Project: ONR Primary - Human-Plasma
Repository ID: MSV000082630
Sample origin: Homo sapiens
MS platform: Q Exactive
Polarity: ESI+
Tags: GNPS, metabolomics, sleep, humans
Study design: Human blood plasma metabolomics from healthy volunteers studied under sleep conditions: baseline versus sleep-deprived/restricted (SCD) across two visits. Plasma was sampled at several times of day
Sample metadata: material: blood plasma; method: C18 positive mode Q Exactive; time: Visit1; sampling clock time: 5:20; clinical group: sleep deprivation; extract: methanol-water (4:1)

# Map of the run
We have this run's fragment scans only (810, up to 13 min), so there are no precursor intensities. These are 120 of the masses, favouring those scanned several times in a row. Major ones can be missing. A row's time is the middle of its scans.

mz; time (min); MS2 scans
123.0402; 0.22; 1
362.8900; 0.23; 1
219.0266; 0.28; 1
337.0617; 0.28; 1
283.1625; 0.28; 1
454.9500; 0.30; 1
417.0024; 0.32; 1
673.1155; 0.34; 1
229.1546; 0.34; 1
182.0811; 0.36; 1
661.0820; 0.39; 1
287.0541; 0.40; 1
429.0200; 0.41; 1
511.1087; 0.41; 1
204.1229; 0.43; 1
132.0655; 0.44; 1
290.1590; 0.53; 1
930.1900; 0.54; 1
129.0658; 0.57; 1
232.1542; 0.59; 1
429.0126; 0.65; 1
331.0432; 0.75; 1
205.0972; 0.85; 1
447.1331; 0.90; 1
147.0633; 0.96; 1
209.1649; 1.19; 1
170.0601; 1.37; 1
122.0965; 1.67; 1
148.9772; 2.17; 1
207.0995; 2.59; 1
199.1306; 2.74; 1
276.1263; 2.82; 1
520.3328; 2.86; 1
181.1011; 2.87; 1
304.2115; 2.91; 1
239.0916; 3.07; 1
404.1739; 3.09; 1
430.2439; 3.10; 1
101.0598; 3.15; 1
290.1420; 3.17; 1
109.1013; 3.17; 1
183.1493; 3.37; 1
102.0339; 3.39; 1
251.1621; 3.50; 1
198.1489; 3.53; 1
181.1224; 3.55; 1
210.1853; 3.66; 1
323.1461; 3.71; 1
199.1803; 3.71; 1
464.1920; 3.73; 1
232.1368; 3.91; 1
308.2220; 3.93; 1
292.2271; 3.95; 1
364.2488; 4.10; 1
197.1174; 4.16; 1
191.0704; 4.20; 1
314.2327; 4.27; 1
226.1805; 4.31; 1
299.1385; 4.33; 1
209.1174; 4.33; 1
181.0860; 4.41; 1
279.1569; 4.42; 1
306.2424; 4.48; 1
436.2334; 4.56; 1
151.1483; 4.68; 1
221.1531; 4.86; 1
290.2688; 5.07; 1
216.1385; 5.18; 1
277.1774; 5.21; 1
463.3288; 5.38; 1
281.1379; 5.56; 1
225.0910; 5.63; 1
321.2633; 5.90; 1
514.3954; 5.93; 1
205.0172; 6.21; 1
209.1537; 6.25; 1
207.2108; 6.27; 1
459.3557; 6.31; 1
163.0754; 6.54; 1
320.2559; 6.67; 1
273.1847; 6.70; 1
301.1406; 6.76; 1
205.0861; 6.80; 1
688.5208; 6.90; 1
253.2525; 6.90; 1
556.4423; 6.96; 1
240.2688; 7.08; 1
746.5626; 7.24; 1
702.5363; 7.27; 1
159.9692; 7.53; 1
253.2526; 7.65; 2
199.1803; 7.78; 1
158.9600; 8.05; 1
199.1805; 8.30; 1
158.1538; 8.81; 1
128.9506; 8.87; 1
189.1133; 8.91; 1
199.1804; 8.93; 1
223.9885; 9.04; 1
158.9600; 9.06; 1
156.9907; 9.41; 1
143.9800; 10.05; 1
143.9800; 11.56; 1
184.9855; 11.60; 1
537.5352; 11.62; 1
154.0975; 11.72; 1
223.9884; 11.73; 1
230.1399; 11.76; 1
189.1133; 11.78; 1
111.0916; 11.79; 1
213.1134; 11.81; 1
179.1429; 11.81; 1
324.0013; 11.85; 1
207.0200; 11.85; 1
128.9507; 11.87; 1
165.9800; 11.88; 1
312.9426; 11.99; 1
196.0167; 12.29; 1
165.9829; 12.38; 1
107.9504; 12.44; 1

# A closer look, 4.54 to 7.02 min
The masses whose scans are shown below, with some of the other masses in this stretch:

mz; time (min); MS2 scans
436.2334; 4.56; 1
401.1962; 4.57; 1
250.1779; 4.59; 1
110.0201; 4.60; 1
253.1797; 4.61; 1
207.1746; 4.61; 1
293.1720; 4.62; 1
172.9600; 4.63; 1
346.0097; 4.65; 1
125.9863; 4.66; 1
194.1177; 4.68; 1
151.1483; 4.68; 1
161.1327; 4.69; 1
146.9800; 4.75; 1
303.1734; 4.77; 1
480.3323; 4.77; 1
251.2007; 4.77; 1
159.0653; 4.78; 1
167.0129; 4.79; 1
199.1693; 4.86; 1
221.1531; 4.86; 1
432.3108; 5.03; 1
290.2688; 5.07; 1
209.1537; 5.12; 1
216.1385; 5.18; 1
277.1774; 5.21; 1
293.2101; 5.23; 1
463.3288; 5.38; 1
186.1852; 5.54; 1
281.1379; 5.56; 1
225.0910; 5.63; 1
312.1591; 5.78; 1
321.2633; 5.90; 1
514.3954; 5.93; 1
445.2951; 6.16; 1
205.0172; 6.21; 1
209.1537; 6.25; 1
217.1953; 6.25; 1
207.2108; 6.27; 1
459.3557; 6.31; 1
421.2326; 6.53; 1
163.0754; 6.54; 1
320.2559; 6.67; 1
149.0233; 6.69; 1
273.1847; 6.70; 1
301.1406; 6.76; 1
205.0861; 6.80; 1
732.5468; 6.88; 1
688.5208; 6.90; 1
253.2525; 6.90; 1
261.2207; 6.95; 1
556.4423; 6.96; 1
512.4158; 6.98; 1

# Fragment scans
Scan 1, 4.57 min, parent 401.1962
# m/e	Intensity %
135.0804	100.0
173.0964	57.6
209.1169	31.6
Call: Likely formula C23H28O6 ([M+H]+, ion C23H29O6+). (p = 0.79).
Annotated peaks: 135.0804 C9H11O+ | 173.0964 C12H13O+ | 209.1169 C12H17O3+ (loss of C11H12O3)

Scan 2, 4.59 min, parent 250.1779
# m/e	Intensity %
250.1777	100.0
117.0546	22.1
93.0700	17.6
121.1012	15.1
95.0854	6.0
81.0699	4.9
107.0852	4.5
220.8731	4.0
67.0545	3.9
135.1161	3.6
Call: Likely formula C13H25NO2 ([M+Na]+, ion C13H25NNaO2+). Another ion of the same compound would help confirm this. (p = 0.75).
Annotated peaks: 67.0545 C5H7+ (loss of C8H18NNaO2) | 81.0699 C6H9+ (loss of C7H16NNaO2) | 93.0700 C7H9+ | 95.0854 C7H11+ (loss of C6H14NNaO2) | 107.0852 C8H11+ | 121.1012 C9H13+ | 135.1161 C10H15+ | 250.1777 C13H25NNaO2+ (precursor)

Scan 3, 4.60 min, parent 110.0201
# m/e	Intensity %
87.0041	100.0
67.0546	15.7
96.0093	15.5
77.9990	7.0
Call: Reads as inorganic or metal-containing ion. A better scan would help confirm this. (p = 0.90)

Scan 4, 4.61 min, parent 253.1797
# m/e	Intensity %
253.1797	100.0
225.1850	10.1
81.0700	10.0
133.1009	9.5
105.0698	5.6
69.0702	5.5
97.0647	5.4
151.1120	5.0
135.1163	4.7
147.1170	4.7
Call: The ion is C15H25O3+. (p = 0.99).
Annotated peaks: 69.0702 C5H9+ (loss of C10H16O3) | 81.0700 C6H9+ (loss of C9H16O3) | 97.0647 C6H9O+ (loss of C9H16O2) | 105.0698 C8H9+ (loss of C7H16O3) | 133.1009 C10H13+ (loss of C5H12O3) | 135.1163 C10H15+ (loss of C5H10O3) | 147.1170 C11H15+ (loss of C4H10O3) | 151.1120 C10H15O+ (loss of C5H10O2) | 225.1850 C14H25O2+ (loss of CO) | 253.1797 C15H25O3+ (precursor)
Possible structures for C15H24O3 [M+H]+ (probability): propyl 2-(3-oxo-2-pent-2-enylcyclopentyl)acetate, CCC=CCC1C(=O)CCC1CC(=O)OCCC 0.12 | CC(C)(C)C(=O)OCC1=CC(O)C2CC1C2(C)C 0.06 | 9-(3,5-dimethylfuran-2-yl)-nonanoic acid, Cc1cc(C)c(CCCCCCCCC(=O)O)o1 0.04 | not listed 0.78

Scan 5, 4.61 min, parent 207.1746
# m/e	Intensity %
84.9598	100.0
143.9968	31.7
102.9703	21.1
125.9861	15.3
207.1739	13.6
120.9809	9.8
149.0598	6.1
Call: Ion formula probably C14H23O+. A better scan would help confirm this. Some main peaks are unassigned, so the spectrum may be mixed.

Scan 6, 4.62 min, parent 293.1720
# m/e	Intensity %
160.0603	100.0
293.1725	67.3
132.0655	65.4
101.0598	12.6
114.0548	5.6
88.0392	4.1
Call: By mass alone: 160.0603 C6H10NO4+, 132.0655 C5H10NO3+, 114.0548 C5H8NO2+, 101.0598 C5H9O2+.

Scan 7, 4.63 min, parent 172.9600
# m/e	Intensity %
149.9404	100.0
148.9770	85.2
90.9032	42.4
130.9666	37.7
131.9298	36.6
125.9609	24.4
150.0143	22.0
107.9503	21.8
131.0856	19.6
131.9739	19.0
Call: Reads as inorganic or metal-containing ion. (p = 0.80)

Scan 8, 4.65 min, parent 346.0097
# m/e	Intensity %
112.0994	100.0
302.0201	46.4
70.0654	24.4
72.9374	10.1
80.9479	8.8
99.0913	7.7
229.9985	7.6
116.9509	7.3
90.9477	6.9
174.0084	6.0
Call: Neutral losses: CO2 to 302.0201. By mass alone: 99.0913 C5H11N2+, 70.0654 C4H8N+. Commonly read as 70.0654 (proline immonium), though other structures fit.

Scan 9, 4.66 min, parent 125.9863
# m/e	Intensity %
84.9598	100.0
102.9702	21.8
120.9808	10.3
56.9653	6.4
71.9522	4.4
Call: Reads as calcium adduct ion (CaC3H4NO2+). (p = 0.65)

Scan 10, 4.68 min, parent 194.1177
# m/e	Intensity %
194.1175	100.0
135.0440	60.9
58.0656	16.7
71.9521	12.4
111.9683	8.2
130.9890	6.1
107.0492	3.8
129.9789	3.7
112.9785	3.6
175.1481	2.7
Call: Likely formula C11H16NO2 ([M]+, ion C11H16NO2+). (p = 0.81).
Annotated peaks: 58.0656 C3H8N+ (loss of C8H8O2) | 107.0492 C7H7O+ (loss of C4H9NO) | 135.0440 C8H7O2+ (loss of C3H9N) | 194.1175 C11H16NO2+ (precursor)
Possible structures for C11H16NO2 [M]+ (probability): (4-carboxyphenyl)methyl-trimethylazanium, C[N+](C)(C)Cc1ccc(C(=O)O)cc1 0.48 | (3-carboxyphenyl)methyl-trimethylazanium, C[N+](C)(C)Cc1cccc(C(=O)O)c1 0.03 | not listed 0.49

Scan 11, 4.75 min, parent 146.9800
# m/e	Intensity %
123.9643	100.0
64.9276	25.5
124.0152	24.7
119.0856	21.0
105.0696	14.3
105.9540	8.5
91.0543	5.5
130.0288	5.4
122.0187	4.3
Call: Reads as inorganic or metal-containing ion. A better scan would help confirm this. (p = 0.78)

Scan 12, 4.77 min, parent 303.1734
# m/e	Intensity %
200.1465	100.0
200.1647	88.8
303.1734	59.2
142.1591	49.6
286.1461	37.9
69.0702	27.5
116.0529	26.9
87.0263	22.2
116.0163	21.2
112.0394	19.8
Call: [M+H]+ of C14H26N2O3S; probably 2-[(2-octyl-1,3-thiazolidine-4-carbonyl)amino]acetic acid, CCCCCCCCC1NC(C(=O)NCC(=O)O)CS1 or a near isomer. (p = 0.72).
Annotated peaks: 69.0702 C5H9+ | 87.0263 C4H7S+ | 112.0394 C5H6NO2+ (loss of C9H21NOS) | 116.0163 C4H6NOS+ (loss of C10H21NO2) | 116.0529 C5H10NS+ (loss of C9H17NO3) | 142.1591 C9H20N+ (loss of C5H7NO3S) | 200.1465 C11H22NS+ (loss of C3H5NO3) | 200.1647 C11H22NO2+ (loss of C3H5NOS) | 286.1461 C14H24NO3S+ (loss of NH3) | 303.1734 C14H27N2O3S+ (precursor)

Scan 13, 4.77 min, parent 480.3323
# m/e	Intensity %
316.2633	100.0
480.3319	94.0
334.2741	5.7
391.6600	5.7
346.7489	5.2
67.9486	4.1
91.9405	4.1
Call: Ion formula probably C27H46NO6+. (p = 0.71).
Annotated peaks: 316.2633 C21H34NO+ (loss of C6H12O5) | 334.2741 C21H36NO2+ (loss of C6H10O4) | 480.3319 C27H46NO6+ (precursor)

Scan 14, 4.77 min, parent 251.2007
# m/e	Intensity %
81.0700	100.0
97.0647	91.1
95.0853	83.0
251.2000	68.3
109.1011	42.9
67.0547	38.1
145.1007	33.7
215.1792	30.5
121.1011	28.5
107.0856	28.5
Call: The ion is C16H27O2+. (p = 0.99).
Annotated peaks: 67.0547 C5H7+ (loss of C11H20O2) | 81.0700 C6H9+ (loss of C10H18O2) | 95.0853 C7H11+ (loss of C9H16O2) | 97.0647 C6H9O+ (loss of C10H18O) | 107.0856 C8H11+ (loss of C8H16O2) | 109.1011 C8H13+ (loss of C8H14O2) | 121.1011 C9H13+ (loss of C7H14O2) | 215.1792 C16H23+ (loss of 2 H2O) | 251.2000 C16H27O2+ (precursor)

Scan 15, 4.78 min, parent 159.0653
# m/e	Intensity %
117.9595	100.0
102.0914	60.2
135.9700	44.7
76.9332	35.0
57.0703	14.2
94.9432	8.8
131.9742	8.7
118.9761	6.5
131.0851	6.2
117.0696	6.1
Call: Reads as inorganic or metal-containing ion. A better scan would help confirm this. (p = 0.78)

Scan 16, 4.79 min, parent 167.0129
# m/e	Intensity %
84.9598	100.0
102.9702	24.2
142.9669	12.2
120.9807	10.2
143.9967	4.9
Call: Reads as inorganic or metal-containing ion. (p = 0.80)

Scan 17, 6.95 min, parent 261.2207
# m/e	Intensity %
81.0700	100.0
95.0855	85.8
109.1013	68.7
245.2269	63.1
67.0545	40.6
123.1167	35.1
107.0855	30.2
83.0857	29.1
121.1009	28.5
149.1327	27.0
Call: The ion is C18H29O+. (p = 1.00).
Annotated peaks: 67.0545 C5H7+ (loss of C13H22O) | 81.0700 C6H9+ (loss of C12H20O) | 83.0857 C6H11+ (loss of C12H18O) | 95.0855 C7H11+ (loss of C11H18O) | 107.0855 C8H11+ (loss of C10H18O) | 109.1013 C8H13+ (loss of C10H16O) | 121.1009 C9H13+ (loss of C9H16O) | 123.1167 C9H15+ (loss of C9H14O) | 149.1327 C11H17+ (loss of C7H12O)

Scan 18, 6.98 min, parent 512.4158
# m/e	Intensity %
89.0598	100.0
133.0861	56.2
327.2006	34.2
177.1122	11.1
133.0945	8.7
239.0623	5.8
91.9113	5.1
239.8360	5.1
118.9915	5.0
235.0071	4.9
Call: Likely formula C26H54O8 ([M+NH4]+, ion C26H58NO8+). (p = 0.95).
Annotated peaks: 89.0598 C4H9O2+ | 133.0861 C6H13O3+ | 177.1122 C8H17O4+ | 327.2006 C14H31O8+ (loss of C12H27N)

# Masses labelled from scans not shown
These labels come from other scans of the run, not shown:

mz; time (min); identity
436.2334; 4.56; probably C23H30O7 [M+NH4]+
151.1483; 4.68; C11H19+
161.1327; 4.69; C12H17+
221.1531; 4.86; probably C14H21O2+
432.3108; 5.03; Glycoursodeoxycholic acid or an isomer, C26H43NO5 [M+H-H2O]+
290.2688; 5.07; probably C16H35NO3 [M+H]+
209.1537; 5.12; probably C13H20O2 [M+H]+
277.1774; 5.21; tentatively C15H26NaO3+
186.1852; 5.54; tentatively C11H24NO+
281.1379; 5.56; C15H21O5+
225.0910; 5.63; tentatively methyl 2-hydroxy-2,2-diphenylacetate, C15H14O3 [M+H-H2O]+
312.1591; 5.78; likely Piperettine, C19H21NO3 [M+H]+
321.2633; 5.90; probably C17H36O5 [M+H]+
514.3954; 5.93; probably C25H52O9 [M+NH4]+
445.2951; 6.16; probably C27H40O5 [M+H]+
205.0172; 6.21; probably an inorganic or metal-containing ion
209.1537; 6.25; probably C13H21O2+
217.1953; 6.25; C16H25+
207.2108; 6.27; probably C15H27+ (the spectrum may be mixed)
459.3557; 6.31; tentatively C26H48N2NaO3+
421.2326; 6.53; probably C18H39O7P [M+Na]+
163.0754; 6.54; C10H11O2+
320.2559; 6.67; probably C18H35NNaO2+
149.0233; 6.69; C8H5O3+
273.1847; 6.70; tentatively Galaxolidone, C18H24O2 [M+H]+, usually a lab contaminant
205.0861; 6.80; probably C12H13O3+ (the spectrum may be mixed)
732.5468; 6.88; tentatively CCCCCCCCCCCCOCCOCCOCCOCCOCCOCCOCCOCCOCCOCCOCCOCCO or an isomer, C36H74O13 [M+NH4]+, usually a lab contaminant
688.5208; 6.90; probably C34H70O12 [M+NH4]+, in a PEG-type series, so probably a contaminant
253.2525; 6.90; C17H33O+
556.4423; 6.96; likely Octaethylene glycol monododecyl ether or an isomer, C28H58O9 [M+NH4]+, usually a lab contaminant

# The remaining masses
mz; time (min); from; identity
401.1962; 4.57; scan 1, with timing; probably [M+H-H2O]+ of the molecule that gives 436.2334 (C23H30O7)
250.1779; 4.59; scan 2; probably C13H25NO2 [M+Na]+
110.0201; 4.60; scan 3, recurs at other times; probably an inorganic or metal-containing ion (perhaps background, or a peak's tail)
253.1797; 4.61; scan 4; C15H25O3+
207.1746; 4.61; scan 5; tentatively C14H23O+ (the spectrum may be mixed)
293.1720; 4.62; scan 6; unassigned
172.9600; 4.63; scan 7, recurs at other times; probably an inorganic or metal-containing ion (perhaps background, or a peak's tail)
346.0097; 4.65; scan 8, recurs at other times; unassigned (perhaps background, or a peak's tail)
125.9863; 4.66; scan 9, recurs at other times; probably a calcium adduct ion (perhaps background, or a peak's tail)
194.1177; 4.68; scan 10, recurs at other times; probably C11H16NO2 [M]+ (perhaps background, or a peak's tail)
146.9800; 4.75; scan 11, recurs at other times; probably an inorganic or metal-containing ion (perhaps background, or a peak's tail)
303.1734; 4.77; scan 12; likely 2-[(2-octyl-1,3-thiazolidine-4-carbonyl)amino]acetic acid or an isomer, C14H26N2O3S [M+H]+
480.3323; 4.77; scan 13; tentatively C27H46NO6+
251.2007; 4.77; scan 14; C16H27O2+
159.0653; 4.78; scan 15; probably an inorganic or metal-containing ion
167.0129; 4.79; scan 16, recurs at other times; probably an inorganic or metal-containing ion (perhaps background, or a peak's tail)
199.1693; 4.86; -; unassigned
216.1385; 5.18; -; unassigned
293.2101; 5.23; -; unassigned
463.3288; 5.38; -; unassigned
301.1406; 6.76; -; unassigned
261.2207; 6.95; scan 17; C18H29O+
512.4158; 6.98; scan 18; probably C26H54O8 [M+NH4]+, in a PEG-type series, so probably a contaminant

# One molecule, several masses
- At 4.56 min, 2 masses probably come from one molecule, C23H30O7: 436.2334 [M+NH4]+ and 401.1962 [M+H-H2O]+.